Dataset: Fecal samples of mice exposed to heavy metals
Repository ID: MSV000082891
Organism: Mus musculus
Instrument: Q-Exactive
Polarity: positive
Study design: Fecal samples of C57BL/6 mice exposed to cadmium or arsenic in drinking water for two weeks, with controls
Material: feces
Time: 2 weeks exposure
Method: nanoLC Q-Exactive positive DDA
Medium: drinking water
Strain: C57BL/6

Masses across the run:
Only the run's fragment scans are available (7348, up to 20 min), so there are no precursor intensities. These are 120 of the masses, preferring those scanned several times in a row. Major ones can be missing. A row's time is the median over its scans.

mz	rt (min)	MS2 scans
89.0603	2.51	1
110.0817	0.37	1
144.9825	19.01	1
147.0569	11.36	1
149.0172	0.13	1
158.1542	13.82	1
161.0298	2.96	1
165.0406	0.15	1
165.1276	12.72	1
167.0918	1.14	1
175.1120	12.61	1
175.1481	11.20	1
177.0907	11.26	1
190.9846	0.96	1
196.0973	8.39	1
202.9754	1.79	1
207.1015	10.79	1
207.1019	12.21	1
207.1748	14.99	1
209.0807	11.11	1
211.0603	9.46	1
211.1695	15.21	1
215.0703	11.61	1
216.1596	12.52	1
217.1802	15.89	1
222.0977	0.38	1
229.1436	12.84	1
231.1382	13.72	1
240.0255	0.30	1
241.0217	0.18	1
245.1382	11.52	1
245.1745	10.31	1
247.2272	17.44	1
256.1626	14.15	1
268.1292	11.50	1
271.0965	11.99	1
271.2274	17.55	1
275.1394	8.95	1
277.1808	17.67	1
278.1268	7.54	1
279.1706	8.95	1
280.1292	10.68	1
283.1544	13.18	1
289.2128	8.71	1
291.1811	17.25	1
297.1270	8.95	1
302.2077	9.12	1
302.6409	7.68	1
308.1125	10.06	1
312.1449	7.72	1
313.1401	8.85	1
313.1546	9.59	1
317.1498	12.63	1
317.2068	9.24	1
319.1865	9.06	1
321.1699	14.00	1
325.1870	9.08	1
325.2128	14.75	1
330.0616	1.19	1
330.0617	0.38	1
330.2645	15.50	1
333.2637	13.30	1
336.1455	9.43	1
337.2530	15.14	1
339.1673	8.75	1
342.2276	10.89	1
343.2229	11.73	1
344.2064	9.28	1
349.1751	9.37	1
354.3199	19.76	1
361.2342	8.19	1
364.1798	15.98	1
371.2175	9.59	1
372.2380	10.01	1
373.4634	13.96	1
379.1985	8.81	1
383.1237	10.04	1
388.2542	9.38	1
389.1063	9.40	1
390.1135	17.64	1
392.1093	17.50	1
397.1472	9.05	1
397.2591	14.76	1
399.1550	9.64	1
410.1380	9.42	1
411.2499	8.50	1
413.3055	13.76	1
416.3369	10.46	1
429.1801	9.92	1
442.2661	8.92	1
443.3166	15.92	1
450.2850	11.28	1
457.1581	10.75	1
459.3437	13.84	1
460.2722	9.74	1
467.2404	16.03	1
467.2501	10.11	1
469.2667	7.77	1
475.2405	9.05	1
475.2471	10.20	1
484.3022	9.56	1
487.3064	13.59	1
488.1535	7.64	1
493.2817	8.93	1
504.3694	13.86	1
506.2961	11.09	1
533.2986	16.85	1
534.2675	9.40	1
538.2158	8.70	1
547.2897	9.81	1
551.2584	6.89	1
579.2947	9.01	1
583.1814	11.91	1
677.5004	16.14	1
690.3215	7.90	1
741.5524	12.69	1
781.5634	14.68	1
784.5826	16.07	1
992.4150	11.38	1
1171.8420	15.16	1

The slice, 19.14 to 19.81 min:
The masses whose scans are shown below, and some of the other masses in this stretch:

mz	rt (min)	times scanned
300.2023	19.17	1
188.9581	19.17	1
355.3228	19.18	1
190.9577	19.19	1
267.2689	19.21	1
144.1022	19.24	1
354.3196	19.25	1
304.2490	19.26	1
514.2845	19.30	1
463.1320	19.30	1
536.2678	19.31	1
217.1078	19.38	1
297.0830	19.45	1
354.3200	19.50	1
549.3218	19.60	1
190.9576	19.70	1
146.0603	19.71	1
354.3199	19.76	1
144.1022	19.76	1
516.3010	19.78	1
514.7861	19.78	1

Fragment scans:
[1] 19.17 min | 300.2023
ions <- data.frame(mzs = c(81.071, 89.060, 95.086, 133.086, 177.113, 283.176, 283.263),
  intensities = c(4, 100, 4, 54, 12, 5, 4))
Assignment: Likely Hexaethylene glycol, OCCOCCOCCOCCOCCOCCO (C12H26O7, [M+NH4]+).
Annotated peaks: m/z 81.071 C6H9+ | m/z 89.060 C4H9O2+ | m/z 95.086 C7H11+ | m/z 133.086 C6H13O3+ | m/z 283.176 C12H27O7+ (loss of NH3)
Chance of each structure for C12H26O7 [M+NH4]+: Hexaethylene glycol, OCCOCCOCCOCCOCCOCCO (90%) | other (10%)

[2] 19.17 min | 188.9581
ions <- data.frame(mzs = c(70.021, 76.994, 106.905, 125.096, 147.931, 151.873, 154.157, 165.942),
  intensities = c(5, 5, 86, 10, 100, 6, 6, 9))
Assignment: Reads as inorganic or metal-containing ion.

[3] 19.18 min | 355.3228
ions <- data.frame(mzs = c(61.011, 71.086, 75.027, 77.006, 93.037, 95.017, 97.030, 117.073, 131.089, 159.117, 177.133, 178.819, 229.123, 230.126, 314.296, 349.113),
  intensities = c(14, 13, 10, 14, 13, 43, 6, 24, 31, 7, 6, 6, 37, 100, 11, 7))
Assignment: Low-mass fragments fit 71.086 C5H11+. No formula scored well. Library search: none.

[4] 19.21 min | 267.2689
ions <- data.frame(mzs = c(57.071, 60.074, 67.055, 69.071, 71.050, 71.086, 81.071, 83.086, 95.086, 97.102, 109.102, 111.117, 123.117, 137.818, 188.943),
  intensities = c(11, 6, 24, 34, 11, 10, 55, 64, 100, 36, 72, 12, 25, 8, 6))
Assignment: Tentatively the lipid FOH 18:2 (C18H34O, [M+H]+).
Annotated peaks: m/z 57.071 C4H9+ | m/z 67.055 C5H7+ | m/z 69.071 C5H9+ | m/z 71.050 C4H7O+ | m/z 71.086 C5H11+ | m/z 81.071 C6H9+ | m/z 83.086 C6H11+ | m/z 95.086 C7H11+ | m/z 97.102 C7H13+ | m/z 109.102 C8H13+ | m/z 111.117 C8H15+ | m/z 123.117 C9H15+

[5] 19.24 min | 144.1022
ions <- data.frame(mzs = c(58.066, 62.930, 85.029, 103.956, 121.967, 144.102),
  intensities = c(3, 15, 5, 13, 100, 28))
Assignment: Tentative composition C7H14NO2+. Some main peaks are unassigned, so the spectrum may be mixed.

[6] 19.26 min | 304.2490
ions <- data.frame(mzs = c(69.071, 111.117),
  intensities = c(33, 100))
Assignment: Likely 2,2,4-Trimethyl-1,3-pentadienol diisobutyrate, CC(C)C(=O)OCC(C)(C)C(OC(=O)C(C)C)C(C)C (C16H30O4, [M+NH4]+).
Annotated peaks: m/z 69.071 C5H9+ | m/z 111.117 C8H15+
Chance of each structure for C16H30O4 [M+NH4]+: 2,2,4-Trimethyl-1,3-pentadienol diisobutyrate, CC(C)C(=O)OCC(C)(C)C(OC(=O)C(C)C)C(C)C (90%) | other (10%)

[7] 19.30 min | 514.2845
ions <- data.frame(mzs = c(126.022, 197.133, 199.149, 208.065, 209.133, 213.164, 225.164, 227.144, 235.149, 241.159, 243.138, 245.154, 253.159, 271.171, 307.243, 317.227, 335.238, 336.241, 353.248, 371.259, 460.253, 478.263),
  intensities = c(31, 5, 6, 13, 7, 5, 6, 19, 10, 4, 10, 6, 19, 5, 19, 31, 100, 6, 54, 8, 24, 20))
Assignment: Tentatively 7-oxo-taurodeoxycholate, CC(CCC(=O)NCCS(=O)(=O)O)C1CCC2C3C(=O)CC4CC(O)CCC4(C)C3CC(O)C12C (C26H43NO7S, [M+H]+).
Annotated peaks: m/z 126.022 C2H8NO3S+ | m/z 197.133 C15H17+ | m/z 199.149 C15H19+ | m/z 208.065 C7H14NO4S+ | m/z 209.133 C16H17+ | m/z 213.164 C16H21+ | m/z 225.164 C17H21+ | m/z 227.144 C16H19O+ | m/z 235.149 C18H19+ | m/z 241.159 C17H21O+ | m/z 243.138 C16H19O2+ | m/z 245.154 C16H21O2+ | m/z 253.159 C18H21O+ | m/z 271.171 C18H23O2+ | m/z 307.243 C23H31+ | m/z 317.227 C24H29+ | m/z 335.238 C24H31O+ | m/z 353.248 C24H33O2+ | m/z 371.259 C24H35O3+ | m/z 460.253 C26H38NO4S+ (loss of 3 H2O) | m/z 478.263 C26H40NO5S+ (loss of 2 H2O)
Chance of each structure for C26H43NO7S [M+H]+: 7-oxo-taurodeoxycholate, CC(CCC(=O)NCCS(=O)(=O)O)C1CCC2C3C(=O)CC4CC(O)CCC4(C)C3CC(O)C12C (53%) | other (47%)

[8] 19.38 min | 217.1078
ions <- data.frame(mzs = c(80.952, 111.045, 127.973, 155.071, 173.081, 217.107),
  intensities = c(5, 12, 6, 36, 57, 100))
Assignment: Tentatively Lactone G (AA-DEG), O=C1CCCCC(=O)OCCOCCO1 (C10H16O5, [M+H]+). A better scan would help confirm this.
Annotated peaks: m/z 111.045 C6H7O2+ | m/z 155.071 C8H11O3+ (loss of C2H6O2) | m/z 173.081 C8H13O4+ (loss of C2H4O) | m/z 217.107 C10H17O5+ precursor
Chance of each structure for C10H16O5 [M+H]+: Lactone G (AA-DEG), O=C1CCCCC(=O)OCCOCCO1 (56%) | other (44%)

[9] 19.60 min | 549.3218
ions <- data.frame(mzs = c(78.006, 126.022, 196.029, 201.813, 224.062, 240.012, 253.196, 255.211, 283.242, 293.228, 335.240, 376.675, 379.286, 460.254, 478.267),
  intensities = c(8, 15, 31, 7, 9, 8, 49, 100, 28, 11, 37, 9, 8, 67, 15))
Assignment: Tentative composition C26H49N2O8S+. This spectrum alone may not be enough to confirm it.
Annotated peaks: m/z 126.022 C2H8NO3S+ | m/z 196.029 C5H10NO5S+ | m/z 253.196 C19H25+ | m/z 255.211 C19H27+ | m/z 283.242 C21H31+ | m/z 379.286 C23H39O4+ | m/z 460.254 C26H38NO4S+

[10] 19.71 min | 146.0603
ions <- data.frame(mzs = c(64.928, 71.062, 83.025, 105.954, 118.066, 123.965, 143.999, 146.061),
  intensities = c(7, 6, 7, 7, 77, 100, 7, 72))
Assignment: Ion formula C9H8NO+; adduct and structure open.

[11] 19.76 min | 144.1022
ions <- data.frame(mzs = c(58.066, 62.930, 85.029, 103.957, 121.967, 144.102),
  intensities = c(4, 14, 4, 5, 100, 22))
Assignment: Tentative composition C7H14NO2+. Some main peaks are unassigned, so the spectrum may be mixed.

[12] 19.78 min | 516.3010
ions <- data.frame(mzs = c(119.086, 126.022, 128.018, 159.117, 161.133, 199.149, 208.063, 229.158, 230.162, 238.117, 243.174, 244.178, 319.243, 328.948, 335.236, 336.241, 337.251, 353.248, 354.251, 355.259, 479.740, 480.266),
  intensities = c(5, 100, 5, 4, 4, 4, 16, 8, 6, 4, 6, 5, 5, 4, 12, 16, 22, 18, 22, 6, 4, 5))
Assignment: Ion formula C26H46NO7S+; adduct and structure open. Class: Steroids and steroid derivatives.
Annotated peaks: m/z 119.086 C9H11+ | m/z 126.022 C2H8NO3S+ | m/z 128.018 C5H6NOS+ | m/z 159.117 C12H15+ | m/z 229.158 C16H21O+ | m/z 243.174 C17H23O+ | m/z 319.243 C24H31+ | m/z 335.236 C24H31O+ | m/z 336.241 C16H34NO6+ | m/z 353.248 C24H33O2+ | m/z 354.251 C16H36NO7+
Chance of each structure for C26H45NO7S [M+H]+: CC(CCC(=O)NCCS(=O)(=O)O)C1CCC2C3(O)CCC4CC(O)CCC4(C)C3CC(O)C12C (13%) | taurohyocholic acid, CC(CCC(=O)NCCS(=O)(=O)O)C1CCC2C3C(O)C(O)C4CC(O)CCC4(C)C3CCC12C (8%) | other (79%)

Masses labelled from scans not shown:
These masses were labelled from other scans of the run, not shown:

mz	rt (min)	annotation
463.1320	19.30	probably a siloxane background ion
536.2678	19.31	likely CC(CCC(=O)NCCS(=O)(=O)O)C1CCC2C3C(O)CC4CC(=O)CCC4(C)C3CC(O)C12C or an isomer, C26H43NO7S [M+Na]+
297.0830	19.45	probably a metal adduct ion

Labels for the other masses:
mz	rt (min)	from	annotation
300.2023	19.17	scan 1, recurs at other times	likely Hexaethylene glycol, C12H26O7 [M+NH4]+, usually a lab contaminant (perhaps background, or a peak's tail)
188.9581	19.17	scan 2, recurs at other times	probably an inorganic or metal-containing ion (perhaps background, or a peak's tail)
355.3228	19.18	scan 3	unassigned
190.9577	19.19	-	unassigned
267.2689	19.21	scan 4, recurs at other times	tentatively FOH 18:2, C18H34O [M+H]+ (perhaps background, or a peak's tail)
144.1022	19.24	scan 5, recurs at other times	tentatively C7H14NO2+ (the spectrum may be mixed) (perhaps background, or a peak's tail)
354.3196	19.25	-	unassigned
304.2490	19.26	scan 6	likely 2,2,4-Trimethyl-1,3-pentadienol diisobutyrate, C16H30O4 [M+NH4]+, usually a lab contaminant
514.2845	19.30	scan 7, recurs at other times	tentatively 7-oxo-taurodeoxycholate, C26H43NO7S [M+H]+ (perhaps background, or a peak's tail)
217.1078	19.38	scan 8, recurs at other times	tentatively Lactone G (AA-DEG), C10H16O5 [M+H]+, usually a lab contaminant (perhaps background, or a peak's tail)
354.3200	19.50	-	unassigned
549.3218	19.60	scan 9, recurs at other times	tentatively C26H49N2O8S+ (perhaps background, or a peak's tail)
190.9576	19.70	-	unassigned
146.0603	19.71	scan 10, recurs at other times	probably C9H8NO+ (perhaps background, or a peak's tail)
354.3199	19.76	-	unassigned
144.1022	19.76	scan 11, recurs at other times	tentatively C7H14NO2+ (the spectrum may be mixed) (perhaps background, or a peak's tail)
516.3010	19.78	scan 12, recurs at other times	C26H46NO7S+ (perhaps background, or a peak's tail)
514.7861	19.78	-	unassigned